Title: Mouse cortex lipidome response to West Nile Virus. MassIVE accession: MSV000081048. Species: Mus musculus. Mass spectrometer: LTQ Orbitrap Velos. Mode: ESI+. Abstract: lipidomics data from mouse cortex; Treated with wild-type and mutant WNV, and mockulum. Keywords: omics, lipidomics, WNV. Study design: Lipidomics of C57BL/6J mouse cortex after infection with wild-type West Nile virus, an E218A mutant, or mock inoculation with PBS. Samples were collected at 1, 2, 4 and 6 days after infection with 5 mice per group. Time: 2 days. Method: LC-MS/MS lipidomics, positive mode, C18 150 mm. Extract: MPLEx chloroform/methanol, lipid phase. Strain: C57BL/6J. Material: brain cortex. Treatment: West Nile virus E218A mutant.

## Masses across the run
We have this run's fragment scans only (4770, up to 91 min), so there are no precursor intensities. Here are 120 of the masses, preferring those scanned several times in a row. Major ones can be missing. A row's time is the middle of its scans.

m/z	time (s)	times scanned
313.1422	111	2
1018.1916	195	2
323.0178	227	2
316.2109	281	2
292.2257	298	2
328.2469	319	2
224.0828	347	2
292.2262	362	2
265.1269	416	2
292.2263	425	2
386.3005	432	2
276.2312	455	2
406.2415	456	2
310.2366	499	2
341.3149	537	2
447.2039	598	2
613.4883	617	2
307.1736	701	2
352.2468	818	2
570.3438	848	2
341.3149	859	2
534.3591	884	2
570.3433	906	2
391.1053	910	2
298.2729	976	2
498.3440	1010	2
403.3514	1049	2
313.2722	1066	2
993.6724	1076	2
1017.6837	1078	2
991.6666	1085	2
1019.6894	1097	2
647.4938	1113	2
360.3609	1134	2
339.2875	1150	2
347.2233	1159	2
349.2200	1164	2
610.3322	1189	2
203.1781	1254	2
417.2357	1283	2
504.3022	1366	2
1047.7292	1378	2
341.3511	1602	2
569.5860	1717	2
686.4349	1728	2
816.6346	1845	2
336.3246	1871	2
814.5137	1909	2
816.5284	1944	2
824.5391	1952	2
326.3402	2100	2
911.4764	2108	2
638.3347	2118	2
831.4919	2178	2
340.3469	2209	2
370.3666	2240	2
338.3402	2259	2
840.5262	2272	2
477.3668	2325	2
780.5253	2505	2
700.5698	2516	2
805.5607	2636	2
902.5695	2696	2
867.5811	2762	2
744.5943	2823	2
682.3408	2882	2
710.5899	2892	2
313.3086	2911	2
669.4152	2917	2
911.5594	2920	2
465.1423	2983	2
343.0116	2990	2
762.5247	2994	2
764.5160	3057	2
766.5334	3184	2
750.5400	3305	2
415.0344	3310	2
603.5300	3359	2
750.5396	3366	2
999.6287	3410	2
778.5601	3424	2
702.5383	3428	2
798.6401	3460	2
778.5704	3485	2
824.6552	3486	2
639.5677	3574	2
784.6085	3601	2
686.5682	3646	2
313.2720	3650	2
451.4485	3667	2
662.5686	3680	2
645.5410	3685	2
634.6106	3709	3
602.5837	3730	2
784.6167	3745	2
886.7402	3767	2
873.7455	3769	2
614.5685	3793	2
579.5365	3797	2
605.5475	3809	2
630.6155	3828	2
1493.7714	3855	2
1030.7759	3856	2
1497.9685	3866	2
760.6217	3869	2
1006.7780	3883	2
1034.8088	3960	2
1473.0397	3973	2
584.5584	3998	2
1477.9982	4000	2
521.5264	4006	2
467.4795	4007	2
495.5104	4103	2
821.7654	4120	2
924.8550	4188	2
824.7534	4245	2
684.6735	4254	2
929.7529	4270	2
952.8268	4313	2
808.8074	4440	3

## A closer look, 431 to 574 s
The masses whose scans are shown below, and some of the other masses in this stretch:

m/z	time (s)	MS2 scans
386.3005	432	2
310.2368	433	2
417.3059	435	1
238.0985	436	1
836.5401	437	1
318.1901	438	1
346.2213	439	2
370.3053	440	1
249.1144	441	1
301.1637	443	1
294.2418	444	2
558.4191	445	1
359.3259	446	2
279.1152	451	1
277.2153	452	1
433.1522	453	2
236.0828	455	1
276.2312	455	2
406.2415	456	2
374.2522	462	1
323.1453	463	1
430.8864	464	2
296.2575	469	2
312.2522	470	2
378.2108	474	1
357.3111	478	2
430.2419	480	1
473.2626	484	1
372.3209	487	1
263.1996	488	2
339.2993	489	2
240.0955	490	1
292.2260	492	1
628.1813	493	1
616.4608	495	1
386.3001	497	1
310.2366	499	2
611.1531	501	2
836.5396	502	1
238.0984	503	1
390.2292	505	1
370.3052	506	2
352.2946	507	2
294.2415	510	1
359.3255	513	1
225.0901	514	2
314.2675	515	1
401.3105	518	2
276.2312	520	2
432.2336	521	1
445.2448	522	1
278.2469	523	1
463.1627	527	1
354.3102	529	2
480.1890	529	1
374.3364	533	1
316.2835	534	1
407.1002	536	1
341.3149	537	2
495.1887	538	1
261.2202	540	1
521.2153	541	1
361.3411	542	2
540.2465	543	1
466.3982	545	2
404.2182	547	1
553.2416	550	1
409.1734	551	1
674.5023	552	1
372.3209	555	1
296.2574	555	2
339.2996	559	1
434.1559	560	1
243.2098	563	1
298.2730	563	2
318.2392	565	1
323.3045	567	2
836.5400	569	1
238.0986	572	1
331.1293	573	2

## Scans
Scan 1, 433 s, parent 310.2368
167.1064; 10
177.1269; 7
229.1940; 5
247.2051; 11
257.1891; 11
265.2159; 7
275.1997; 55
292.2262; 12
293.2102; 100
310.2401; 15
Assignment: Ion formula C18H32NO3+; adduct and structure open. (p = 0.99).
Fragment ions: 167.1064 C10H15O2+ loss of C8H17NO; 177.1269 C12H17O+ loss of C6H15NO2; 229.1940 C17H25+; 247.2051 C17H27O+ loss of CH5NO2; 257.1891 C18H25O+ loss of 2 H2O + NH3; 265.2159 C17H29O2+ loss of CH3NO; 275.1997 C18H27O2+ loss of H2O + NH3; 292.2262 C18H30NO2+ loss of H2O; 293.2102 C18H29O3+ loss of NH3; 310.2401 C18H32NO3+ precursor
Possible structures for C18H28O3 [M+NH4]+ (probability): 0.11 FA 18:4+1O, CCC=CCC1C(=O)C=CC1CCCCCCCC(=O)O; 0.89 none of these

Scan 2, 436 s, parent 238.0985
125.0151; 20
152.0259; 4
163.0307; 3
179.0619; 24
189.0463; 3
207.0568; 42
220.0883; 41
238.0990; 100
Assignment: [M+H]+, C13H16ClNO, CNC1(c2ccccc2Cl)CCCCC1=O, Ketamine [level 2]. Belongs to Benzenoids / Benzene and substituted derivatives.
Fragment ions: 125.0151 C7H6Cl+ chlorobenzyl; 152.0259 C8H7ClN+ loss of C5H10O; 163.0307 C10H8Cl+ loss of C3H9NO; 179.0619 C11H12Cl+ loss of C2H5NO; 189.0463 C12H10Cl+; 207.0568 C12H12ClO+ loss of CH5N; 220.0883 C13H15ClN+ loss of H2O; 238.0990 C13H17ClNO+ precursor

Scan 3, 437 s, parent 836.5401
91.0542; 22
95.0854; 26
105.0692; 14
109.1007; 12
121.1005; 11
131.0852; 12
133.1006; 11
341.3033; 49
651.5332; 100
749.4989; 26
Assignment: PS 40:6, C46H78NO10P, [M+H]+; phosphatidylserine by its class-specific fragments.
Fragment ions: 91.0542 C7H7+; 95.0854 C7H11+; 105.0692 C8H9+; 109.1007 C8H13+; 121.1005 C9H13+; 131.0852 C10H11+; 133.1006 C10H13+; 341.3033 C21H41O3+

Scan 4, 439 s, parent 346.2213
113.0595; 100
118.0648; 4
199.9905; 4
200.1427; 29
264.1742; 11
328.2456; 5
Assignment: By mass alone: 113.0595 C6H9O2+. Ranked ion formulas (unconfirmed): C17H32NO6+, score 0.50. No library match.

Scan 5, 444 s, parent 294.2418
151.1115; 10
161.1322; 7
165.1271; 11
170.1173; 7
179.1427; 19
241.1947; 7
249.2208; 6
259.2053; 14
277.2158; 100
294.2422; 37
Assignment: Ion formula C18H32NO2+; adduct and structure open. (p = 1.00).
Fragment ions: 151.1115 C10H15O+ loss of C8H17NO; 161.1322 C12H17+ loss of C6H15NO2; 165.1271 C11H17O+ loss of C7H15NO; 170.1173 C9H16NO2+ loss of C9H16; 179.1427 C12H19O+ loss of C6H13NO; 241.1947 C18H25+ loss of 2 H2O + NH3; 249.2208 C17H29O+ loss of CH3NO; 259.2053 C18H27O+ loss of H2O + NH3; 277.2158 C18H29O2+ loss of NH3; 294.2422 C18H32NO2+ precursor

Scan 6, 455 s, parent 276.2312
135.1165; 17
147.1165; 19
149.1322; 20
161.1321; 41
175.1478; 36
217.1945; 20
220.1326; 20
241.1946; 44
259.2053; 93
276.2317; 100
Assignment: Ion formula C18H30NO+; adduct and structure open. (p = 0.99).
Fragment ions: 135.1165 C10H15+ loss of C8H15NO; 147.1165 C11H15+ loss of C7H15NO; 149.1322 C11H17+ loss of C7H13NO; 161.1321 C12H17+ loss of C6H13NO; 175.1478 C13H19+ loss of C5H11NO; 217.1945 C16H25+ loss of C2H5NO; 241.1946 C18H25+ loss of H2O + NH3; 259.2053 C18H27O+ loss of NH3; 276.2317 C18H30NO+ precursor

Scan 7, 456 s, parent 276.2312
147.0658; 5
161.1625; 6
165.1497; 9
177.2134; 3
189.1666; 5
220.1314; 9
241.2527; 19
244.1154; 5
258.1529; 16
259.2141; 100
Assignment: Ion formula C18H30NO+; adduct and structure open. This scan alone may not settle the call. Some main peaks are unassigned, so the spectrum may be mixed.

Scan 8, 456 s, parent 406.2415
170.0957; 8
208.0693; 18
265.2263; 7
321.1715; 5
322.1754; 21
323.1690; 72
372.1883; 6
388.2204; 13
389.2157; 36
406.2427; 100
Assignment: Losses from the precursor: NH3 to 389.2157. By mass alone: 170.0957 C12H12N+. No confident formula. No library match.

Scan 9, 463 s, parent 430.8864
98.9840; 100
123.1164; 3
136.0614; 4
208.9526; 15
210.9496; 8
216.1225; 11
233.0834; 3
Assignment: Reads as inorganic or metal-containing ion. (p = 0.80)

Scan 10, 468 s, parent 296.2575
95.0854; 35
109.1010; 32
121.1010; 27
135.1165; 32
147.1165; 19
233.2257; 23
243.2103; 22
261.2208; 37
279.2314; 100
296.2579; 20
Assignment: Ion formula C18H34NO2+; adduct and structure open. (p = 1.00).
Fragment ions: 95.0854 C7H11+; 109.1010 C8H13+ loss of C10H21NO2; 121.1010 C9H13+ loss of C9H21NO2; 135.1165 C10H15+ loss of C8H19NO2; 147.1165 C11H15+; 233.2257 C17H29+ loss of CH5NO2; 243.2103 C18H27+ loss of 2 H2O + NH3; 261.2208 C18H29O+ loss of H2O + NH3; 279.2314 C18H31O2+ loss of NH3; 296.2579 C18H34NO2+ precursor

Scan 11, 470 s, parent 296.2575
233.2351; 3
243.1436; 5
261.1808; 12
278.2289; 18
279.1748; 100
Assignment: Ion formula C18H34NO2+; adduct and structure open. This scan alone may not settle the call. Some main peaks are unassigned, so the spectrum may be mixed.

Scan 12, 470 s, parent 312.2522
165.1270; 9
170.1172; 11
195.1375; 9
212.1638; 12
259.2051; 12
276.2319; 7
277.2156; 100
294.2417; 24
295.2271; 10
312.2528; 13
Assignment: Ion formula C18H34NO3+; adduct and structure open. (p = 1.00).
Fragment ions: 165.1270 C11H17O+ loss of C7H17NO2; 170.1172 C9H16NO2+ loss of C9H18O; 195.1375 C12H19O2+ loss of C6H15NO; 212.1638 C12H22NO2+ loss of C6H12O; 259.2051 C18H27O+ loss of 2 H2O + NH3; 276.2319 C18H30NO+ loss of 2 H2O; 277.2156 C18H29O2+ loss of H2O + NH3; 294.2417 C18H32NO2+ loss of H2O; 295.2271 C18H31O3+ loss of NH3; 312.2528 C18H34NO3+ precursor

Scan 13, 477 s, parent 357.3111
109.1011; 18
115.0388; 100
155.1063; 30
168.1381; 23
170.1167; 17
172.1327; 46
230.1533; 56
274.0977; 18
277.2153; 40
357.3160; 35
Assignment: By mass alone: 168.1381 C10H18NO+, 155.1063 C9H15O2+, 115.0388 C5H7O3+, 109.1011 C8H13+. No confident formula. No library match.

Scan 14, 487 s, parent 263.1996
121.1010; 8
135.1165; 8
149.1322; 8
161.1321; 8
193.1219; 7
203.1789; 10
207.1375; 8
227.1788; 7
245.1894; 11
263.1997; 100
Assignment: Ion formula C17H27O2+; adduct and structure open. (p = 1.00).
Fragment ions: 121.1010 C9H13+ loss of C8H14O2; 135.1165 C10H15+ loss of C7H12O2; 149.1322 C11H17+ loss of C6H10O2; 161.1321 C12H17+ loss of C5H10O2; 193.1219 C12H17O2+ loss of C5H10; 203.1789 C15H23+ loss of C2H4O2; 207.1375 C13H19O2+ loss of C4H8; 227.1788 C17H23+ loss of 2 H2O; 245.1894 C17H25O+ loss of H2O; 263.1997 C17H27O2+ precursor

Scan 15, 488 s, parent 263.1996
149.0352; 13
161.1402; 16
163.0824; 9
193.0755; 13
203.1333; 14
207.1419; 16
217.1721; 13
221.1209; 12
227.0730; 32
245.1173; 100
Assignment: Ion formula C17H27O2+; adduct and structure open. This scan alone may not settle the call. Some main peaks are unassigned, so the spectrum may be mixed.

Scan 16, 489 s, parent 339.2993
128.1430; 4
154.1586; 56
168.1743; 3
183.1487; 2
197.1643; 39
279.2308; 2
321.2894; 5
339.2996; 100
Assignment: Ion formula C20H39N2O2+; adduct and structure open. (p = 0.93).
Fragment ions: 128.1430 C8H18N+; 154.1586 C10H20N+ loss of C10H19NO2; 168.1743 C11H22N+ loss of C9H17NO2; 183.1487 C10H19N2O+ loss of C10H20O; 197.1643 C11H21N2O+ loss of C9H18O; 321.2894 C20H37N2O+ loss of H2O; 339.2996 C20H39N2O2+ precursor

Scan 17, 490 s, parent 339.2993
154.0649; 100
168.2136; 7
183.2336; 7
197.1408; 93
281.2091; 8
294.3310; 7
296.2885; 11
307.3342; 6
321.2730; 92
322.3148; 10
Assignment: Ion formula C20H39N2O2+; adduct and structure open. This scan alone may not settle the call.

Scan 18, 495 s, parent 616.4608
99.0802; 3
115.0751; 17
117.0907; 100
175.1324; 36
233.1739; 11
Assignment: PPG (10), CC(O)COC(C)COC(C)COC(C)COC(C)COC(C)COC(C)COC(C)COC(C)COC(C)CO or a close isomer (C30H62O11, [M+NH4]+). (p = 0.94). Likely class: Organooxygen compounds.
Fragment ions: 115.0751 C6H11O2+; 117.0907 C6H13O2+; 175.1324 C9H19O3+; 233.1739 C12H25O4+
Possible structures for C30H62O11 [M+NH4]+ (probability): 0.48 PPG (10), CC(O)COC(C)COC(C)COC(C)COC(C)COC(C)COC(C)COC(C)COC(C)COC(C)CO; 0.10 CC(O)COC(C)COC(C)COC(C)COC(C)COCC(C)OCC(C)OCC(C)OCC(C)OCC(C)O; 0.42 none of these

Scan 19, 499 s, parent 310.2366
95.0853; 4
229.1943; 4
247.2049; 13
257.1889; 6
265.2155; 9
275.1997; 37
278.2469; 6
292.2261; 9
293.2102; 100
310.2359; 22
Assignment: Ion formula C18H32NO3+; adduct and structure open. (p = 1.00).
Fragment ions: 95.0853 C7H11+; 229.1943 C17H25+; 247.2049 C17H27O+ loss of CH5NO2; 257.1889 C18H25O+ loss of 2 H2O + NH3; 265.2155 C17H29O2+ loss of CH3NO; 275.1997 C18H27O2+ loss of H2O + NH3; 292.2261 C18H30NO2+ loss of H2O; 293.2102 C18H29O3+ loss of NH3; 310.2359 C18H32NO3+ precursor

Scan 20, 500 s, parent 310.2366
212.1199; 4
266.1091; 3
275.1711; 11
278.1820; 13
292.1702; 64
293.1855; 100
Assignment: Best ion formula, uncertain: C18H32NO3+. This ion alone may not settle the call. Some main peaks are unassigned, so the spectrum may be mixed.

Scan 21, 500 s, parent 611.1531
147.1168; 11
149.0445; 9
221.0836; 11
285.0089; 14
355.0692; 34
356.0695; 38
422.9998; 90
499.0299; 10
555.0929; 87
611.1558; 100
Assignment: Losses from the precursor: C4H8 to 555.0929. By mass alone: 147.1168 C11H15+. No confident formula. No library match.

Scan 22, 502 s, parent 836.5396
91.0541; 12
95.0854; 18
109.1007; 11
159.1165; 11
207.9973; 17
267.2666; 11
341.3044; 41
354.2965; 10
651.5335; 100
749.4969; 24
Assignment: PS 40:6, C46H78NO10P, [M+H]+; phosphatidylserine by its class-specific fragments.
Fragment ions: 91.0541 C7H7+; 95.0854 C7H11+; 109.1007 C8H13+; 159.1165 C12H15+; 267.2666 C18H35O+; 341.3044 C21H41O3+

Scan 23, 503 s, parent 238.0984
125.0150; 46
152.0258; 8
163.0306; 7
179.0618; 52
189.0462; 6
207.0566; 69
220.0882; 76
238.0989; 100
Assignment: C13H16ClNO, seen as [M+H]+. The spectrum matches Ketamine, CNC1(c2ccccc2Cl)CCCCC1=O (MSI level 2). Class: Benzene and substituted derivatives.
Fragment ions: 125.0150 C7H6Cl+ chlorobenzyl; 152.0258 C8H7ClN+ loss of C5H10O; 163.0306 C10H8Cl+ loss of C3H9NO; 179.0618 C11H12Cl+ loss of C2H5NO; 189.0462 C12H10Cl+; 207.0566 C12H12ClO+ loss of CH5N; 220.0882 C13H15ClN+ loss of H2O; 238.0989 C13H17ClNO+ precursor

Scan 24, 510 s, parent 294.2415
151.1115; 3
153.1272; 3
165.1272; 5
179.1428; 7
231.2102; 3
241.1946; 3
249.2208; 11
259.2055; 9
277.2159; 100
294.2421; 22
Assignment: Ion formula C18H32NO2+; adduct and structure open. (p = 1.00).
Fragment ions: 165.1272 C11H17O+ loss of C7H15NO; 179.1428 C12H19O+ loss of C6H13NO; 249.2208 C17H29O+ loss of CH3NO; 259.2055 C18H27O+ loss of H2O + NH3; 277.2159 C18H29O2+ loss of NH3; 294.2421 C18H32NO2+ precursor

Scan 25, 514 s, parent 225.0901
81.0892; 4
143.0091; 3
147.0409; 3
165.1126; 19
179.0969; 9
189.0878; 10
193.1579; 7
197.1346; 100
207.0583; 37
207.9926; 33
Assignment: Ion formula C15H13O2+; adduct and structure open. This scan alone may not settle the call. Some main peaks are unassigned, so the spectrum may be mixed.

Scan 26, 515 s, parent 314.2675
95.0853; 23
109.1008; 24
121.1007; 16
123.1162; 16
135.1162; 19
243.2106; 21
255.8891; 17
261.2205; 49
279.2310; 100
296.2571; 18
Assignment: Ion formula C18H36NO3+; adduct and structure open. (p = 1.00).
Fragment ions: 95.0853 C7H11+; 109.1008 C8H13+; 121.1007 C9H13+; 123.1162 C9H15+ loss of C9H21NO3; 135.1162 C10H15+; 243.2106 C18H27+; 261.2205 C18H29O+ loss of 2 H2O + NH3; 279.2310 C18H31O2+ loss of H2O + NH3; 296.2571 C18H34NO2+ loss of H2O

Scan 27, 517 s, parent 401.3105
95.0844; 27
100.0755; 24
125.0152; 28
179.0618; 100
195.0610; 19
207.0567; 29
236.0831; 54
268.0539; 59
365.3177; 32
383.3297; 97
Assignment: By mass alone: 100.0755 C5H10NO+. No confident formula. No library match.

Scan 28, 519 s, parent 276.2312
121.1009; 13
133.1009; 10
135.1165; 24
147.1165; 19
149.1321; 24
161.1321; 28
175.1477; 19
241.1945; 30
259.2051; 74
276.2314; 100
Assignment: Ion formula C18H30NO+; adduct and structure open. (p = 0.98).
Fragment ions: 121.1009 C9H13+ loss of C9H17NO; 133.1009 C10H13+ loss of C8H17NO; 135.1165 C10H15+ loss of C8H15NO; 147.1165 C11H15+ loss of C7H15NO; 149.1321 C11H17+ loss of C7H13NO; 161.1321 C12H17+ loss of C6H13NO; 175.1477 C13H19+ loss of C5H11NO; 241.1945 C18H25+ loss of H2O + NH3; 259.2051 C18H27O+ loss of NH3; 276.2314 C18H30NO+ precursor

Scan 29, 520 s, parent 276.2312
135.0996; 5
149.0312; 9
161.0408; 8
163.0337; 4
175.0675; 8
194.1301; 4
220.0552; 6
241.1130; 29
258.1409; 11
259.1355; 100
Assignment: Ion formula C18H30NO+; adduct and structure open. This scan alone may not settle the call. Some main peaks are unassigned, so the spectrum may be mixed.

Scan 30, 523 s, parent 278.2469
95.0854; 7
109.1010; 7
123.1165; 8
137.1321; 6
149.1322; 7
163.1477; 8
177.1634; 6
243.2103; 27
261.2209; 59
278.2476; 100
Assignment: Ion formula C18H32NO+; adduct and structure open. (p = 0.98).
Fragment ions: 95.0854 C7H11+ loss of C11H21NO; 109.1010 C8H13+ loss of C10H19NO; 123.1165 C9H15+ loss of C9H17NO; 137.1321 C10H17+ loss of C8H15NO; 149.1322 C11H17+ loss of C7H15NO; 163.1477 C12H19+ loss of C6H13NO; 177.1634 C13H21+ loss of C5H11NO; 243.2103 C18H27+ loss of H2O + NH3; 261.2209 C18H29O+ loss of NH3; 278.2476 C18H32NO+ precursor

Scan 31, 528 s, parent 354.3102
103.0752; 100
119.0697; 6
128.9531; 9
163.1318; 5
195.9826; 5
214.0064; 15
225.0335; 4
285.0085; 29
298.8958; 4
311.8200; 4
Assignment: Reads as siloxane background ion. This scan alone may not settle the call. (p = 0.93)

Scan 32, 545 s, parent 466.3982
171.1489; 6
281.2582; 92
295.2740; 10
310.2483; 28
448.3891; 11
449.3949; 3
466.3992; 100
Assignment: Best ion formula, uncertain: C27H52N3O3+. (p = 0.55).
Fragment ions: 171.1489 C9H19N2O+; 281.2582 C17H33N2O+ loss of C10H19NO2; 295.2740 C18H35N2O+ loss of C9H17NO2; 310.2483 C17H32N3O2+ loss of C10H20O; 448.3891 C27H50N3O2+ loss of H2O; 466.3992 C27H52N3O3+ precursor

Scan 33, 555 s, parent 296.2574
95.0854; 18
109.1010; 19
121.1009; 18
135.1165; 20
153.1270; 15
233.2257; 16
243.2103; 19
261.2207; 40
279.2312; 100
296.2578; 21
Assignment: Ion formula C18H34NO2+; adduct and structure open. (p = 0.97).
Fragment ions: 95.0854 C7H11+; 109.1010 C8H13+ loss of C10H21NO2; 121.1009 C9H13+ loss of C9H21NO2; 135.1165 C10H15+ loss of C8H19NO2; 153.1270 C10H17O+ loss of C8H17NO; 233.2257 C17H29+ loss of CH5NO2; 243.2103 C18H27+ loss of 2 H2O + NH3; 261.2207 C18H29O+ loss of H2O + NH3; 279.2312 C18H31O2+ loss of NH3; 296.2578 C18H34NO2+ precursor

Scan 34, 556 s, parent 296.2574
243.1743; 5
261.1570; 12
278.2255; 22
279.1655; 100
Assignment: Ion formula C18H34NO2+; adduct and structure open. This scan alone may not settle the call. Some main peaks are unassigned, so the spectrum may be mixed.

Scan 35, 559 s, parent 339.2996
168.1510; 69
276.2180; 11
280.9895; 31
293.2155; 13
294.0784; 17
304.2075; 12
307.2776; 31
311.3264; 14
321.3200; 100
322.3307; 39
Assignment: Best ion formula, uncertain: C20H39N2O2+. This ion alone may not settle the call.

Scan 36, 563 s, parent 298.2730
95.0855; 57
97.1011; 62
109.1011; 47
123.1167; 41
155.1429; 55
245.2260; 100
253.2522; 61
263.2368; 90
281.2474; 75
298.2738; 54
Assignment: Ion formula C18H36NO2+; adduct and structure open. (p = 0.98).
Fragment ions: 95.0855 C7H11+; 97.1011 C7H13+; 109.1011 C8H13+ loss of C10H23NO2; 123.1167 C9H15+ loss of C9H21NO2; 155.1429 C10H19O+ loss of C8H17NO; 245.2260 C18H29+ loss of 2 H2O + NH3; 253.2522 C17H33O+ loss of CH3NO; 263.2368 C18H31O+ loss of H2O + NH3; 281.2474 C18H33O2+ loss of NH3; 298.2738 C18H36NO2+ precursor
Possible structures for C18H35NO2 [M+H]+ (probability): 0.26 10-oxooctadecanamide, CCCCCCCCC(=O)CCCCCCCCC(N)=O; 0.08 8-(3-octyloxiran-2-yl)octanamide, CCCCCCCCC1OC1CCCCCCCC(N)=O; 0.66 none of these

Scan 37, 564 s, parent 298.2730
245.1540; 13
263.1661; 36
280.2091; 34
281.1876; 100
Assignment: Best ion formula, uncertain: C18H36NO2+. This scan alone may not settle the call. Some main peaks are unassigned, so the spectrum may be mixed.

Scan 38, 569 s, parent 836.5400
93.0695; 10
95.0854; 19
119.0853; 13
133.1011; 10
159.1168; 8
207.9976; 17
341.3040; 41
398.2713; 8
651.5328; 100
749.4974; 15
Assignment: PS 40:6, C46H78NO10P, [M+H]+; phosphatidylserine by its class-specific fragments. Only the total of carbons and double bonds is known.
Fragment ions: 93.0695 C7H9+; 95.0854 C7H11+; 119.0853 C9H11+; 133.1011 C10H13+; 159.1168 C12H15+; 341.3040 C21H41O3+

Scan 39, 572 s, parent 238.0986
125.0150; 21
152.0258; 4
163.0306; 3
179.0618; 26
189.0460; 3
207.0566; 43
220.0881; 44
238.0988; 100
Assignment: Level 2: Ketamine | C13H16ClNO | [M+H]+ | c1ccc(Cl)c(C2(NC)CCCCC2=O)c1. Class: Benzenoids / Benzene and substituted derivatives.
Fragment ions: 125.0150 C7H6Cl+ chlorobenzyl; 152.0258 C8H7ClN+ loss of C5H10O; 163.0306 C10H8Cl+ loss of C3H9NO; 179.0618 C11H12Cl+ loss of C2H5NO; 189.0460 C12H10Cl+; 207.0566 C12H12ClO+ loss of CH5N; 220.0881 C13H15ClN+ loss of H2O; 238.0988 C13H17ClNO+ precursor

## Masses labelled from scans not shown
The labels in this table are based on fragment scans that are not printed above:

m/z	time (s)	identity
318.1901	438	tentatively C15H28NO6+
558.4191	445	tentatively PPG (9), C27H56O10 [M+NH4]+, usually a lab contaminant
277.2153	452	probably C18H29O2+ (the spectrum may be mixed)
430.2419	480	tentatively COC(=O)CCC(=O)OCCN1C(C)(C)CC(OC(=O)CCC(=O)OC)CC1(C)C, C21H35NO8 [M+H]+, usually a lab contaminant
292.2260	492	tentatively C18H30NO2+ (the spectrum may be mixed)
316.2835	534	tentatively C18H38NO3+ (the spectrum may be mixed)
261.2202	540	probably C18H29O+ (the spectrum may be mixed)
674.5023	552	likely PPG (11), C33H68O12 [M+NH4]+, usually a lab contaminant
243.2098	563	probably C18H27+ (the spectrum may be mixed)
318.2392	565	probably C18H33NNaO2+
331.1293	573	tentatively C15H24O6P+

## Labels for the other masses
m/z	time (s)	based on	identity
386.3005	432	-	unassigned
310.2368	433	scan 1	C18H32NO3+
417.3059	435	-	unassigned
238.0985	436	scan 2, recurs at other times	putatively Ketamine, C13H16ClNO [M+H]+ (perhaps background, or a peak's tail)
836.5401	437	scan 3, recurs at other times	PS 40:6, C46H78NO10P [M+H]+ (perhaps background, or a peak's tail)
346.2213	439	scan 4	unassigned
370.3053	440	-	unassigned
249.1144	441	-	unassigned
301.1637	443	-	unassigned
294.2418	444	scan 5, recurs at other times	C18H32NO2+ (perhaps background, or a peak's tail)
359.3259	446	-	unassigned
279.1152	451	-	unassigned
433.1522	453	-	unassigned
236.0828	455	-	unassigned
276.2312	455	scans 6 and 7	C18H30NO+
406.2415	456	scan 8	unassigned
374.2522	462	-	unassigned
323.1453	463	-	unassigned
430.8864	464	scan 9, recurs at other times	probably an inorganic or metal-containing ion (perhaps background, or a peak's tail)
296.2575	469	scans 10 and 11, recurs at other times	C18H34NO2+ (perhaps background, or a peak's tail)
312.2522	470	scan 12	C18H34NO3+
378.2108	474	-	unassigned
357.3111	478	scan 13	unassigned
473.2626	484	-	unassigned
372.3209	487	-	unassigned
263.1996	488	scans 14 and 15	C17H27O2+
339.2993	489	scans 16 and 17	C20H39N2O2+
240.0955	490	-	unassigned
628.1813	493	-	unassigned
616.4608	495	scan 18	PPG (10) or an isomer, C30H62O11 [M+NH4]+, usually a lab contaminant
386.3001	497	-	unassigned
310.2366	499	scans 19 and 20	C18H32NO3+
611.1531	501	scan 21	unassigned
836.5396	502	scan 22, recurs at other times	PS 40:6, C46H78NO10P [M+H]+ (perhaps background, or a peak's tail)
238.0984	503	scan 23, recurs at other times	putatively Ketamine, C13H16ClNO [M+H]+ (perhaps background, or a peak's tail)
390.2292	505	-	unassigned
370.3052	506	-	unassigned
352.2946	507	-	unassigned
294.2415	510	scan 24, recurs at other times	C18H32NO2+ (perhaps background, or a peak's tail)
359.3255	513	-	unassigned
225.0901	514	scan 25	probably C15H13O2+ (the spectrum may be mixed)
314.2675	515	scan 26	C18H36NO3+
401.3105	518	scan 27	unassigned
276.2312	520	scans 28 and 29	C18H30NO+
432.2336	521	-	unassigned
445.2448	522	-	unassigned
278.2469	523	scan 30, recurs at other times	C18H32NO+ (perhaps background, or a peak's tail)
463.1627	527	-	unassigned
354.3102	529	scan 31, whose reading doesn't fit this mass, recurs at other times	unassigned (perhaps background, or a peak's tail)
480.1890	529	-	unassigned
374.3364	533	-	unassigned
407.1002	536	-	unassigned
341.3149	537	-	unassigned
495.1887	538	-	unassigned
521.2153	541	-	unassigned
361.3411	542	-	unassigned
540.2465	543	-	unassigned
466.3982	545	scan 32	tentatively C27H52N3O3+
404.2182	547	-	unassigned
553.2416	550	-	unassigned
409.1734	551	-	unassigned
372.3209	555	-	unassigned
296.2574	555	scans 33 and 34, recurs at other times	C18H34NO2+ (perhaps background, or a peak's tail)
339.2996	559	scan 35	tentatively C20H39N2O2+
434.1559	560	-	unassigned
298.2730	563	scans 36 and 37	C18H36NO2+
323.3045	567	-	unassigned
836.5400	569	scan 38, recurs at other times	PS 40:6, C46H78NO10P [M+H]+ (perhaps background, or a peak's tail)
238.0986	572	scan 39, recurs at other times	putatively Ketamine, C13H16ClNO [M+H]+ (perhaps background, or a peak's tail)